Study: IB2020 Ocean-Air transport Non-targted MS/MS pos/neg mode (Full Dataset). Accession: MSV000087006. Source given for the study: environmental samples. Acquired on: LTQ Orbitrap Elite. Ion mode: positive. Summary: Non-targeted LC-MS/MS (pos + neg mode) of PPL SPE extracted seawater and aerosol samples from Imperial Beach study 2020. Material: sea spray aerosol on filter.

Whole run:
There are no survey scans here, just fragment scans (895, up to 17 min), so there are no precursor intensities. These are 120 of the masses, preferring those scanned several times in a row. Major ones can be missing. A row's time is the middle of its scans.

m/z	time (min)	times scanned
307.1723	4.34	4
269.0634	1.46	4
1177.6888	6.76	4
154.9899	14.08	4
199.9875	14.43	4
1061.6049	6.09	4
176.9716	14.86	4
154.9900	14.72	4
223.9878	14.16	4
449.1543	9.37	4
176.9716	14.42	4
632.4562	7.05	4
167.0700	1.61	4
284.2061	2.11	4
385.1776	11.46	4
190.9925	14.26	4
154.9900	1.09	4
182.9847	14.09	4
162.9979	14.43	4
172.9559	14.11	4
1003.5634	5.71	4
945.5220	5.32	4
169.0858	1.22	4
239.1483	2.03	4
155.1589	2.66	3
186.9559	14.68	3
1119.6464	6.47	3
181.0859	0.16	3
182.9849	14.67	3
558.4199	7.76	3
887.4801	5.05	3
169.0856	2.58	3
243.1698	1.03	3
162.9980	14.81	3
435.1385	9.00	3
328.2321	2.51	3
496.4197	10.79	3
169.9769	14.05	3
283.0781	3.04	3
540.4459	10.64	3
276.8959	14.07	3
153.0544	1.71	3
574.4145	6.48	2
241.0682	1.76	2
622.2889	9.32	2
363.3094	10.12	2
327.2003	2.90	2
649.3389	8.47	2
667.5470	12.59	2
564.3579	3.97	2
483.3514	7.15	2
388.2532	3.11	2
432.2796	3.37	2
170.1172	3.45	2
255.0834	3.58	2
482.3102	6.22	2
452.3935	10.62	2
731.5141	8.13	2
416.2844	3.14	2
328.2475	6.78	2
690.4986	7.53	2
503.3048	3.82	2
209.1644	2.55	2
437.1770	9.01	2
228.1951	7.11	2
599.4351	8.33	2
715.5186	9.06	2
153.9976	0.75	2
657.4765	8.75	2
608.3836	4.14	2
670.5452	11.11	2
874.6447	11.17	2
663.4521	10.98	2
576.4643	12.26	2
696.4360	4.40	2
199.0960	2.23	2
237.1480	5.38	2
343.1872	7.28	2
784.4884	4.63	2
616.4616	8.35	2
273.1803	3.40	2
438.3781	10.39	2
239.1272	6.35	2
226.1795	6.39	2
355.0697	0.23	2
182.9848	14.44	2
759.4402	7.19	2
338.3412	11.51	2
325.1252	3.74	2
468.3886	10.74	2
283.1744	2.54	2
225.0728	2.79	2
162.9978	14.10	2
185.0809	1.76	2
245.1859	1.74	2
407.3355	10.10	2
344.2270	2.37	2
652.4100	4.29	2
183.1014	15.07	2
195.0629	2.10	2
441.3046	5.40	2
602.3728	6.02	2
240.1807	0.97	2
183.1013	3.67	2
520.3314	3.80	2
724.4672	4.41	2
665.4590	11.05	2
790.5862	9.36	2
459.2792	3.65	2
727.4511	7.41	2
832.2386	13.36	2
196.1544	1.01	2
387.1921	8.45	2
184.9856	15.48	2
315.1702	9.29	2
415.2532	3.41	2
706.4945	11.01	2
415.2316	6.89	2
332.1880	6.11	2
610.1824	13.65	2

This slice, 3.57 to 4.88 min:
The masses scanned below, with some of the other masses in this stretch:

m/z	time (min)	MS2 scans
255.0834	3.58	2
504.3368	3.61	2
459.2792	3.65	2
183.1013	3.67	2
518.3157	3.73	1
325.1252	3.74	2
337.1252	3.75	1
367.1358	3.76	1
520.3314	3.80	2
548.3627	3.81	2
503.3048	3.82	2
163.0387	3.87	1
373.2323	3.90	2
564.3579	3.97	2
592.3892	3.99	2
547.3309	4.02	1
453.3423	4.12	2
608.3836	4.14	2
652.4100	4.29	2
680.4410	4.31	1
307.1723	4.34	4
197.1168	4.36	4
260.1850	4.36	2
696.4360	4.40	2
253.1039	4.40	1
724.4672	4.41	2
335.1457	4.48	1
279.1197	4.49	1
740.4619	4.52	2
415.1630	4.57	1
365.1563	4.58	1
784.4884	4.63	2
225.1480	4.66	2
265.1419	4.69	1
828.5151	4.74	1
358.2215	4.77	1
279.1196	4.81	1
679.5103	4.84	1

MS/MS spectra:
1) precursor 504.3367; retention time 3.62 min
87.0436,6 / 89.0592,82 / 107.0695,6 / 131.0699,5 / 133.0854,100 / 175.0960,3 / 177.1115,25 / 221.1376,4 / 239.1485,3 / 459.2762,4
Tentatively CCOCCOCCOCCOCCOCCOCCOCCOCCOCCOCCO (C22H46O11, [M+NH4]+). (p = 0.64). Class: Organooxygen compounds.
Candidates for C22H46O11 [M+NH4]+, with the chance of each:
- CCOCCOCCOCCOCCOCCOCCOCCOCCOCCOCCO 64%
- OCCOCCOCCOCCOCCCCOCCOCCOCCOCCOCCO 3%
- none of these 33%
Fragment ions:
- m/z 87.0436 C4H7O2+
- m/z 89.0592 C4H9O2+
- m/z 107.0695 C4H11O3+
- m/z 131.0699 C6H11O3+
- m/z 133.0854 C6H13O3+
- m/z 177.1115 C8H17O4+

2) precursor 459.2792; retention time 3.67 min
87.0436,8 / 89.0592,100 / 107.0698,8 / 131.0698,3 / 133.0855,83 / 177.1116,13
[M+H]+ of C20H42O11, probably decaethylene glycol, OCCOCCOCCOCCOCCOCCOCCOCCOCCOCCO. (p = 0.72). Class: Organooxygen compounds.
Candidates for C20H42O11 [M+H]+, with the chance of each:
- decaethylene glycol, OCCOCCOCCOCCOCCOCCOCCOCCOCCOCCO 72%
- none of these 28%
Fragment ions:
- m/z 87.0436 C4H7O2+
- m/z 89.0592 C4H9O2+ from *CCOCCO
- m/z 107.0698 C4H11O3+ from *OCCOCCO
- m/z 133.0855 C6H13O3+ from *CCOCCOCCO
- m/z 177.1116 C8H17O4+ from *CCOCCOCCOCCO

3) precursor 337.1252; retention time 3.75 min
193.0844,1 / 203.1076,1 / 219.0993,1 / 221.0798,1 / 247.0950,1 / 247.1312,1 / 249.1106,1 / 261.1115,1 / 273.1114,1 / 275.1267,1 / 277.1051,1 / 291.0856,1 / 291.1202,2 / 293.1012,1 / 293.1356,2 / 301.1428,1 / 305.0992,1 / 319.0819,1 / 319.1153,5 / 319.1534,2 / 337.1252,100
Ion C15H22NaO7+, likely [M+Na]+ of C15H22O7; structure open.

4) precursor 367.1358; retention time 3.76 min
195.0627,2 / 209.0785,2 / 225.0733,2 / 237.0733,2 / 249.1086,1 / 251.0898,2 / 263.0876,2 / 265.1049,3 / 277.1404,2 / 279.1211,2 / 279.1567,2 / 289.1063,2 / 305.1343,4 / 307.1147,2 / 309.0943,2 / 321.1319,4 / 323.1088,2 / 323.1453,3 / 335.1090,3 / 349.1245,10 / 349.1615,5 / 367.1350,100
Tentative composition C16H24NaO8+. (p = 0.83).
Fragment ions:
- m/z 195.0627 C8H12NaO4+ (loss of C8H12O4)
- m/z 209.0785 C9H14NaO4+ (loss of C7H10O4)
- m/z 225.0733 C9H14NaO5+ (loss of C7H10O3)
- m/z 237.0733 C10H14NaO5+ (loss of C6H10O3)
- m/z 249.1086 C12H18NaO4+ (loss of C4H6O4)
- m/z 251.0898 C13H15O5+
- m/z 263.0876 C12H16NaO5+ (loss of C4H8O3)
- m/z 277.1404 C14H22NaO4+ (loss of C2H2O4)
- m/z 279.1211 C15H19O5+
- m/z 289.1063 C16H17O5+
- m/z 305.1343 C15H22NaO5+ (loss of CH2O3)
- m/z 307.1147 C14H20NaO6+ (loss of C2H4O2)
- m/z 309.0943 C13H18NaO7+ (loss of C3H6O)
- m/z 323.1088 C14H20NaO7+ (loss of C2H4O)
- m/z 323.1453 C15H24NaO6+ (loss of CO2)
- m/z 335.1090 C15H20NaO7+ (loss of CH4O)
- m/z 349.1245 C16H22NaO7+ (loss of H2O)
- m/z 367.1350 C16H24NaO8+ precursor

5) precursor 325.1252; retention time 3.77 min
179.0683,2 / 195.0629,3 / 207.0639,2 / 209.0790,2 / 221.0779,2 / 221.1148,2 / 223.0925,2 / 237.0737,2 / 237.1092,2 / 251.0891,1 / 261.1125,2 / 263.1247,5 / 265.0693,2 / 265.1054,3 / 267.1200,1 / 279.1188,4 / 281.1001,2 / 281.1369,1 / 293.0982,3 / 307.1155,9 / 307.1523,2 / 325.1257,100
Ion C14H22NaO7+, likely [M+Na]+ of C14H22O7; structure open. (p = 0.75).
Fragment ions:
- m/z 195.0629 C8H12NaO4+ (loss of C6H10O3)
- m/z 207.0639 C11H11O4+
- m/z 221.0779 C10H14NaO4+ (loss of C4H8O3)
- m/z 221.1148 C11H18NaO3+ (loss of C3H4O4)
- m/z 223.0925 C10H16NaO4+ (loss of C4H6O3)
- m/z 237.1092 C11H18NaO4+ (loss of C3H4O3)
- m/z 251.0891 C11H16NaO5+ (loss of C3H6O2)
- m/z 263.1247 C13H20NaO4+ (loss of CH2O3)
- m/z 265.1054 C14H17O5+
- m/z 267.1200 C12H20NaO5+ (loss of C2H2O2)
- m/z 279.1188 C13H20NaO5+ (loss of CH2O2)
- m/z 293.0982 C13H18NaO6+ (loss of CH4O)
- m/z 325.1257 C14H22NaO7+ precursor

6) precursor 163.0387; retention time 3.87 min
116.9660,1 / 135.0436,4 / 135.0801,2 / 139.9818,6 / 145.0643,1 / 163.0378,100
Ion C9H7O3+, likely [M+H]+ of C9H6O3; structure open.

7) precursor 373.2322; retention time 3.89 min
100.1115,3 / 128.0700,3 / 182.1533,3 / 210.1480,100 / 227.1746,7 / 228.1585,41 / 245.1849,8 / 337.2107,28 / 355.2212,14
Tentatively O=C(O)CCCCC(=O)NCCCCCCNC(=O)CCCCC(=O)O (C18H32N2O6, [M+H]+). (p = 0.68).
Candidates for C18H32N2O6 [M+H]+, with the chance of each:
- O=C(O)CCCCC(=O)NCCCCCCNC(=O)CCCCC(=O)O 68%
- CC1(C)OC(=O)N(CCCCCCN2C(=O)OC(C)(C)C2(C)O)C1(C)O 4%
- none of these 28%
Fragment ions:
- m/z 210.1480 C12H20NO2+ (loss of C6H13NO4)
- m/z 227.1746 C12H23N2O2+ (loss of C6H10O4)
- m/z 228.1585 C12H22NO3+ (loss of C6H11NO3)
- m/z 245.1849 C12H25N2O3+ (loss of C6H8O3)
- m/z 337.2107 C18H29N2O4+ (loss of 2 H2O)
- m/z 355.2212 C18H31N2O5+ (loss of H2O)

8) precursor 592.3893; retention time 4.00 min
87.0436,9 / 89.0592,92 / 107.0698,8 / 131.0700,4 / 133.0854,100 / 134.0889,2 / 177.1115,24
Ion C26H58NO13+, likely [M+NH4]+ of C26H54O13; structure open. (p = 0.77). Class: Organooxygen compounds.
Candidates for C26H54O13 [M+NH4]+, with the chance of each:
- CCOCCOCCOCCOCCOCCOCCOCCOCCOCCOCCOCCOCCO 43%
- OCCOCCOCCOCCOCCOCCCCOCCOCCOCCOCCOCCOCCO 5%
- none of these 52%
Fragment ions:
- m/z 87.0436 C4H7O2+
- m/z 89.0592 C4H9O2+
- m/z 107.0698 C4H11O3+
- m/z 131.0700 C6H11O3+
- m/z 133.0854 C6H13O3+
- m/z 177.1115 C8H17O4+

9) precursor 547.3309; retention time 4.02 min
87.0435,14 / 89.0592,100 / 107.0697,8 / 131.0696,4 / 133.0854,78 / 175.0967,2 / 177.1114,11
[M+H]+ of C24H50O13, probably dodecaethylene glycol, OCCOCCOCCOCCOCCOCCOCCOCCOCCOCCOCCOCCO. (p = 0.84). Class: Organooxygen compounds.
Candidates for C24H50O13 [M+H]+, with the chance of each:
- dodecaethylene glycol, OCCOCCOCCOCCOCCOCCOCCOCCOCCOCCOCCOCCO 84%
- none of these 16%
Fragment ions:
- m/z 87.0435 C4H7O2+
- m/z 89.0592 C4H9O2+ from *CCOCCO
- m/z 107.0697 C4H11O3+ from *OCCOCCO
- m/z 133.0854 C6H13O3+ from *CCOCCOCCO
- m/z 177.1114 C8H17O4+ from *CCOCCOCCOCCO

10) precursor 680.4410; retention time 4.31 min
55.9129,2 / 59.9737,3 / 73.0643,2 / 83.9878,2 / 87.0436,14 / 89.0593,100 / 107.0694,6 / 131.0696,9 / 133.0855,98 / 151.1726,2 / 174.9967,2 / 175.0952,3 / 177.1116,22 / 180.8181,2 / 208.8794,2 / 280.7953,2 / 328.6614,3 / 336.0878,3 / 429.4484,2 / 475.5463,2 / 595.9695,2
Ion C30H66NO15+, likely [M+NH4]+ of C30H62O15; structure open. (p = 0.87). Class: Organooxygen compounds.
Candidates for C30H62O15 [M+NH4]+, with the chance of each:
- CCOCCOCCOCCOCCOCCOCCOCCOCCOCCOCCOCCOCCOCCOCCO 43%
- OCCOCCOCCOCCOCCOCCOCCCCOCCOCCOCCOCCOCCOCCOCCO 17%
- none of these 40%
Fragment ions:
- m/z 87.0436 C4H7O2+
- m/z 89.0593 C4H9O2+
- m/z 107.0694 C4H11O3+
- m/z 131.0696 C6H11O3+
- m/z 133.0855 C6H13O3+
- m/z 177.1116 C8H17O4+

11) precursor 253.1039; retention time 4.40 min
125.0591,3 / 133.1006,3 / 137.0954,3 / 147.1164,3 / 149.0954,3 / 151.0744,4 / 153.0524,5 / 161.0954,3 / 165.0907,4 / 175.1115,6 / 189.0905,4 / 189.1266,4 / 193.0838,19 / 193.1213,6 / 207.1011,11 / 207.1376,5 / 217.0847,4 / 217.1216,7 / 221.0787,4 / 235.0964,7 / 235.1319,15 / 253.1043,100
Tentative composition C11H18NaO5+. The call may need more than this one scan.

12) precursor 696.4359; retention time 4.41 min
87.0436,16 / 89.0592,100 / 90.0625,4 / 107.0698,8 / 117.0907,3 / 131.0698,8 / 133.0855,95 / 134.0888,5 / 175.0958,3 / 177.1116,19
[M+NH4]+ of C30H62O16, probably HO-PEG15-OH, OCCOCCOCCOCCOCCOCCOCCOCCOCCOCCOCCOCCOCCOCCOCCO. (p = 0.89). Class: Organooxygen compounds.
Candidates for C30H62O16 [M+NH4]+, with the chance of each:
- HO-PEG15-OH, OCCOCCOCCOCCOCCOCCOCCOCCOCCOCCOCCOCCOCCOCCOCCO 89%
- none of these 11%
Fragment ions:
- m/z 87.0436 C4H7O2+
- m/z 89.0592 C4H9O2+ from *CCOCCO
- m/z 107.0698 C4H11O3+ from *OCCOCCO
- m/z 131.0698 C6H11O3+
- m/z 133.0855 C6H13O3+ from *CCOCCOCCO
- m/z 177.1116 C8H17O4+ from *CCOCCOCCOCCO

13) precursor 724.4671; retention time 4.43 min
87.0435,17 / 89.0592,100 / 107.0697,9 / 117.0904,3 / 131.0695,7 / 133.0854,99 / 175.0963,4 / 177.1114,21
Tentative composition C32H70NO16+. (p = 0.59).
Candidates for C32H66O16 [M+NH4]+, with the chance of each:
- OCCOCCOCCOCCOCCOCCOCCOCCCCOCCOCCOCCOCCOCCOCCOCCO (in silico) 11%
- CCOCCOCCOCCOCCOCCOCCOCCOCCOCCOCCOCCOCCOCCOCCOCCO 4%
- none of these 85%
Fragment ions:
- m/z 87.0435 C4H7O2+
- m/z 89.0592 C4H9O2+
- m/z 107.0697 C4H11O3+
- m/z 131.0695 C6H11O3+
- m/z 133.0854 C6H13O3+
- m/z 177.1114 C8H17O4+

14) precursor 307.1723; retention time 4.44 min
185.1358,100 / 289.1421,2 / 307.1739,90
Ranked ion formulas (unconfirmed): C18H27O2S+ 0.50. If right, neutral C18H26O2S, [M+H]+.

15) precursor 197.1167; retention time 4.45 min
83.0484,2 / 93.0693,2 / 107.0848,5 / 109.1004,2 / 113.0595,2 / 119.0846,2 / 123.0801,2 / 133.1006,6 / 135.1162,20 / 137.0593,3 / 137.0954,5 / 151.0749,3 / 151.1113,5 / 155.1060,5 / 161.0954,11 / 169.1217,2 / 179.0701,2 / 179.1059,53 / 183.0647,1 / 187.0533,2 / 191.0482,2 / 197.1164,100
[M+H]+ of C11H16O3, probably Loliolide, CC1(C)CC(O)CC2(C)OC(=O)C=C12. (p = 0.82). Class: Benzofurans.
Candidates for C11H16O3 [M+H]+, with the chance of each:
- Loliolide, CC1(C)CC(O)CC2(C)OC(=O)C=C12 82%
- none of these 18%
Fragment ions:
- m/z 107.0848 C8H11+ (loss of C3H6O3)
- m/z 133.1006 C10H13+ (loss of CH2O2 + H2O)
- m/z 135.1162 C10H15+ (loss of CH2O3)
- m/z 137.0593 C8H9O2+ (loss of C3H8O)
- m/z 137.0954 C9H13O+ (loss of C2H4O2)
- m/z 151.0749 C9H11O2+ (loss of C2H6O)
- m/z 151.1113 C10H15O+ (loss of CH2O2)
- m/z 155.1060 C9H15O2+ (loss of C2H2O)
- m/z 161.0954 C11H13O+ (loss of 2 H2O)
- m/z 179.1059 C11H15O2+ (loss of H2O)
- m/z 197.1164 C11H17O3+ precursor

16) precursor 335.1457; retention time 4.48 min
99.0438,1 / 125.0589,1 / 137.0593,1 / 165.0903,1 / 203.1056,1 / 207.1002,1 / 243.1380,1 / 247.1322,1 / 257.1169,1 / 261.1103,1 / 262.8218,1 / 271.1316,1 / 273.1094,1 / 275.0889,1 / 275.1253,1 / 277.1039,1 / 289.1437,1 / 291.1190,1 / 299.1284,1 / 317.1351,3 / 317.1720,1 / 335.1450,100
Ion C16H24NaO6+, likely [M+Na]+ of C16H24O6; structure open. (p = 0.96).
Candidates for C16H24O6 [M+Na]+, with the chance of each:
- CC(C)(O)C1CC23OC2C2OC(C)(C)C(O)CC24OC4C3O1 7%
- Pestalotheol A, CC1(C)CC(=O)C2=C(O1)C(O)C1(O)CC(C(C)(C)O)OC1C2 6%
- none of these 87%
Fragment ions:
- m/z 99.0438 C5H7O2+
- m/z 125.0589 C7H9O2+
- m/z 137.0593 C8H9O2+ (loss of C8H15NaO4)
- m/z 165.0903 C10H13O2+ (loss of C6H11NaO4)
- m/z 203.1056 C13H15O2+
- m/z 207.1002 C12H15O3+ (loss of C4H9NaO3)
- m/z 243.1380 C16H19O2+
- m/z 247.1322 C15H19O3+
- m/z 257.1169 C16H17O3+
- m/z 261.1103 C15H17O4+
- m/z 273.1094 C14H18NaO4+ (loss of C2H6O2)
- m/z 275.0889 C13H16NaO5+ (loss of C3H8O)
- m/z 275.1253 C14H20NaO4+ (loss of C2H4O2)
- m/z 277.1039 C13H18NaO5+ (loss of C3H6O)
- m/z 291.1190 C14H20NaO5+ (loss of C2H4O)
- m/z 317.1351 C16H22NaO5+ (loss of H2O)
- m/z 335.1450 C16H24NaO6+ precursor

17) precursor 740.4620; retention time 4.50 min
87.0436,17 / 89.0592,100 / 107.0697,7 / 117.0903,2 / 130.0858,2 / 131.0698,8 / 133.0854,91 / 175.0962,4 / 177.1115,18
[M+NH4]+ of C32H66O17, probably HO-PEG16-OH, OCCOCCOCCOCCOCCOCCOCCOCCOCCOCCOCCOCCOCCOCCOCCOCCO. (p = 0.84). Class: Organooxygen compounds.
Candidates for C32H66O17 [M+NH4]+, with the chance of each:
- HO-PEG16-OH, OCCOCCOCCOCCOCCOCCOCCOCCOCCOCCOCCOCCOCCOCCOCCOCCO 84%
- none of these 16%
Fragment ions:
- m/z 87.0436 C4H7O2+
- m/z 89.0592 C4H9O2+ from *CCOCCO
- m/z 107.0697 C4H11O3+ from *OCCOCCO
- m/z 131.0698 C6H11O3+
- m/z 133.0854 C6H13O3+ from *CCOCCOCCO
- m/z 177.1115 C8H17O4+ from *CCOCCOCCOCCO

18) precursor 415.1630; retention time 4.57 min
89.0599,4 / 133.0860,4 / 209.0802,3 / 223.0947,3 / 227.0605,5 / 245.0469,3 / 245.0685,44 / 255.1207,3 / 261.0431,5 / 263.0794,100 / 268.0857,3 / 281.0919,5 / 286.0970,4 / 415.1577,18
Reads as metal adduct ion. (p = 0.54)

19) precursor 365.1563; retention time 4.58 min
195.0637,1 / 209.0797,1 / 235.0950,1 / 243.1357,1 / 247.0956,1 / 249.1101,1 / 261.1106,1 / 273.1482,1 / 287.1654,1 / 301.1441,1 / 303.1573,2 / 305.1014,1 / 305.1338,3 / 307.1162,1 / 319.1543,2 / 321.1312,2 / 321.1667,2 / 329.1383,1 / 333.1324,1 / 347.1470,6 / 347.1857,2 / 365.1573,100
Ion C17H26NaO7+, likely [M+Na]+ of C17H26O7; structure open.

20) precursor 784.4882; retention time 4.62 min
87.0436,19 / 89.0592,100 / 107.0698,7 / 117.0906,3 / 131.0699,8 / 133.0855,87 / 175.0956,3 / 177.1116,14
[M+NH4]+ of C34H70O18, probably HO-PEG17-OH, OCCOCCOCCOCCOCCOCCOCCOCCOCCOCCOCCOCCOCCOCCOCCOCCOCCO. (p = 0.87). Class: Organooxygen compounds.
Candidates for C34H70O18 [M+NH4]+, with the chance of each:
- HO-PEG17-OH, OCCOCCOCCOCCOCCOCCOCCOCCOCCOCCOCCOCCOCCOCCOCCOCCOCCO 87%
- none of these 13%
Fragment ions:
- m/z 87.0436 C4H7O2+
- m/z 89.0592 C4H9O2+ from *CCOCCO
- m/z 107.0698 C4H11O3+ from *OCCOCCO
- m/z 131.0699 C6H11O3+
- m/z 133.0855 C6H13O3+ from *CCOCCOCCO
- m/z 177.1116 C8H17O4+ from *CCOCCOCCOCCO

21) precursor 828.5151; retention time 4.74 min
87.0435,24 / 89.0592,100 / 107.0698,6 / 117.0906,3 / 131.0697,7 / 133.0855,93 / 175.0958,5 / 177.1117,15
[M+NH4]+ of C36H74O19, probably OCCOCCOCCOCCOCCOCCOCCOCCOCCOCCOCCOCCOCCOCCOCCOCCOCCOCCO. (p = 0.70). Class: Organooxygen compounds.
Candidates for C36H74O19 [M+NH4]+, with the chance of each:
- OCCOCCOCCOCCOCCOCCOCCOCCOCCOCCOCCOCCOCCOCCOCCOCCOCCOCCO 70%
- none of these 30%
Fragment ions:
- m/z 87.0435 C4H7O2+
- m/z 89.0592 C4H9O2+ from *CCOCCO
- m/z 107.0698 C4H11O3+ from *OCCOCCO
- m/z 131.0697 C6H11O3+
- m/z 133.0855 C6H13O3+ from *CCOCCOCCO
- m/z 175.0958 C8H15O4+
- m/z 177.1117 C8H17O4+ from *CCOCCOCCOCCO

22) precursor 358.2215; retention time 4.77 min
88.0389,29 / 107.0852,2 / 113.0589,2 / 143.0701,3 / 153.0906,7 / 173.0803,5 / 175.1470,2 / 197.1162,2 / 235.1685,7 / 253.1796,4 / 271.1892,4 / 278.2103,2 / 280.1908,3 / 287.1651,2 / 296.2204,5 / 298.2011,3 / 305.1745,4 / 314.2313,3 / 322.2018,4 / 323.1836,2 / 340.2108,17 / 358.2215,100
Ion C18H32NO6+, likely [M+H]+ of C18H31NO6; structure open. (p = 0.76).
Fragment ions:
- m/z 88.0389 C3H6NO2+
- m/z 107.0852 C8H11+
- m/z 113.0589 C6H9O2+
- m/z 143.0701 C7H11O3+
- m/z 153.0906 C9H13O2+
- m/z 173.0803 C8H13O4+ (loss of C10H19NO2)
- m/z 175.1470 C13H19+ (loss of C5H13NO6)
- m/z 197.1162 C11H17O3+ (loss of C7H15NO3)
- m/z 235.1685 C15H23O2+ (loss of C3H9NO4)
- m/z 253.1796 C15H25O3+ (loss of C3H7NO3)
- m/z 271.1892 C15H27O4+ (loss of C3H5NO2)
- m/z 278.2103 C17H28NO2+ (loss of CH4O4)
- m/z 296.2204 C17H30NO3+ (loss of CH2O3)
- m/z 298.2011 C16H28NO4+ (loss of C2H4O2)
- m/z 305.1745 C18H25O4+ (loss of 2 H2O + NH3)
- m/z 314.2313 C17H32NO4+ (loss of CO2)
- m/z 323.1836 C18H27O5+ (loss of H2O + NH3)
- m/z 340.2108 C18H30NO5+ (loss of H2O)
- m/z 358.2215 C18H32NO6+ precursor

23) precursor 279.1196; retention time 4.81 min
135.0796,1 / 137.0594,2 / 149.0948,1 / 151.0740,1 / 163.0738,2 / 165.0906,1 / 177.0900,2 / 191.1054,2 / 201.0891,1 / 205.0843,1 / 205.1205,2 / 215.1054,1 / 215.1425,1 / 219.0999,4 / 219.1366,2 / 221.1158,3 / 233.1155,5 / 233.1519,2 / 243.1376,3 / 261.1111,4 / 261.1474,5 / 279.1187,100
The ion is C13H20NaO5+. Another ion of the same compound would help confirm this. (p = 0.98).
Fragment ions:
- m/z 135.0796 C9H11O+ (loss of C4H9NaO4)
- m/z 137.0594 C8H9O2+ (loss of C5H11NaO3)
- m/z 149.0948 C10H13O+ (loss of C3H7NaO4)
- m/z 151.0740 C9H11O2+ (loss of C4H9NaO3)
- m/z 165.0906 C10H13O2+ (loss of C3H7NaO3)
- m/z 177.0900 C11H13O2+
- m/z 191.1054 C12H15O2+
- m/z 205.0843 C12H13O3+
- m/z 219.0999 C13H15O3+
- m/z 221.1158 C13H17O3+
- m/z 279.1187 C13H20NaO5+ precursor

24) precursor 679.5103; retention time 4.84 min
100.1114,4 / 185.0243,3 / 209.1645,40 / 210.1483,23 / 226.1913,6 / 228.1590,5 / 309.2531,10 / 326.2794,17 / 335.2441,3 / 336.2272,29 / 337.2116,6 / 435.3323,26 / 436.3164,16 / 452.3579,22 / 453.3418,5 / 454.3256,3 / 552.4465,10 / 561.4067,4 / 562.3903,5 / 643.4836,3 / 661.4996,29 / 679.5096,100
Ion C36H67N6O6+, likely [M+H]+ of C36H66N6O6; structure open. (p = 0.87). Class: Lactams.
Candidates for C36H66N6O6 [M+H]+, with the chance of each:
- O=C1CCCCC(=O)NCCCCCCNC(=O)CCCCC(=O)NCCCCCCNC(=O)CCCCC(=O)NCCCCCCN1 49%
- CC(C)CC1CNC(=O)CCCCC(=O)NCC(CC(C)C)NC(=O)CCCCC(=O)NC(CC(C)C)CNC(=O)CCCCC(=O)N1 (in silico) 4%
- none of these 47%
Fragment ions:
- m/z 100.1114 C6H14N+
- m/z 209.1645 C12H21N2O+
- m/z 210.1483 C12H20NO2+
- m/z 226.1913 C12H24N3O+
- m/z 228.1590 C12H22NO3+
- m/z 309.2531 C18H33N2O2+
- m/z 326.2794 C18H36N3O2+
- m/z 336.2272 C18H30N3O3+
- m/z 435.3323 C24H43N4O3+
- m/z 452.3579 C24H46N5O3+
- m/z 453.3418 C24H45N4O4+
- m/z 454.3256 C24H44N3O5+
- m/z 552.4465 C30H58N5O4+ (loss of C6H9NO2)
- m/z 661.4996 C36H65N6O5+ (loss of H2O)
- m/z 679.5096 C36H67N6O6+ precursor

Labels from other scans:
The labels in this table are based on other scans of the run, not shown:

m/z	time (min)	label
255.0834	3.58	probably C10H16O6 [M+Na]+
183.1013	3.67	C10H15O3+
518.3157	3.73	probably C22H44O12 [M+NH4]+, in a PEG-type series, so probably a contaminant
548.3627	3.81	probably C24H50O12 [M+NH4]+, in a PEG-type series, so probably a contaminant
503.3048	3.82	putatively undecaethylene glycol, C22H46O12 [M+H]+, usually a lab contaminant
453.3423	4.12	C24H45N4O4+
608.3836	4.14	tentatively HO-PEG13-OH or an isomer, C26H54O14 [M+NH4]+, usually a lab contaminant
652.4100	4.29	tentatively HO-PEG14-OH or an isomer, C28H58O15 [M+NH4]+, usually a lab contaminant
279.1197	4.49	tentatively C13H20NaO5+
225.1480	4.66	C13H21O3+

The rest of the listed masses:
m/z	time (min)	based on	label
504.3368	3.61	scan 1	tentatively CCOCCOCCOCCOCCOCCOCCOCCOCCOCCOCCO, C22H46O11 [M+NH4]+, usually a lab contaminant
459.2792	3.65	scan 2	likely decaethylene glycol, C20H42O11 [M+H]+, usually a lab contaminant
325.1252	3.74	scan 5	probably C14H22O7 [M+Na]+
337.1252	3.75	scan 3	probably C15H22O7 [M+Na]+
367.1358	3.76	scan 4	tentatively C16H24NaO8+
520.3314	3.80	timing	probably [M+NH4]+ of the molecule that gives 503.3048 (putatively undecaethylene glycol), usually a lab contaminant
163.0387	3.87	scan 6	probably C9H6O3 [M+H]+
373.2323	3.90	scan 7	tentatively O=C(O)CCCCC(=O)NCCCCCCNC(=O)CCCCC(=O)O, C18H32N2O6 [M+H]+, usually a lab contaminant
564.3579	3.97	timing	probably [M+NH4]+ of the molecule that gives 547.3309 (likely dodecaethylene glycol), usually a lab contaminant
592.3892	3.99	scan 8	probably C26H54O13 [M+NH4]+, in a PEG-type series, so probably a contaminant
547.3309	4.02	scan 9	likely dodecaethylene glycol, C24H50O13 [M+H]+, usually a lab contaminant
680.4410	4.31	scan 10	probably C30H62O15 [M+NH4]+
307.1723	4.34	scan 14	unknown
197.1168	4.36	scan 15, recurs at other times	likely Loliolide, C11H16O3 [M+H]+ (perhaps background, or a peak's tail)
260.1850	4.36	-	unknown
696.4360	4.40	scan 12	likely HO-PEG15-OH, C30H62O16 [M+NH4]+, usually a lab contaminant
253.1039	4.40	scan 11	tentatively C11H18NaO5+
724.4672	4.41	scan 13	tentatively C32H70NO16+
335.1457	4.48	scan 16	probably C16H24O6 [M+Na]+
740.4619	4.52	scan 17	likely HO-PEG16-OH, C32H66O17 [M+NH4]+, usually a lab contaminant
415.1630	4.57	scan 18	probably a metal adduct ion
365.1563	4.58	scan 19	probably C17H26O7 [M+Na]+
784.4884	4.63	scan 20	likely HO-PEG17-OH, C34H70O18 [M+NH4]+, usually a lab contaminant
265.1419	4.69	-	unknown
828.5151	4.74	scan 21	likely OCCOCCOCCOCCOCCOCCOCCOCCOCCOCCOCCOCCOCCOCCOCCOCCOCCOCCO, C36H74O19 [M+NH4]+, usually a lab contaminant
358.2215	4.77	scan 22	probably C18H31NO6 [M+H]+
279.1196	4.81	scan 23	probably C13H20NaO5+
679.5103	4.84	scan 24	probably C36H66N6O6 [M+H]+

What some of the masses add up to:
- At 3.82 min, 2 masses probably come from one molecule, putatively undecaethylene glycol (C22H46O12), usually a lab contaminant: 503.3048 [M+H]+ and 520.3314 [M+NH4]+.
- At 4.02 min, 2 masses probably come from one molecule, likely dodecaethylene glycol (C24H50O13), usually a lab contaminant: 547.3309 [M+H]+ and 564.3579 [M+NH4]+.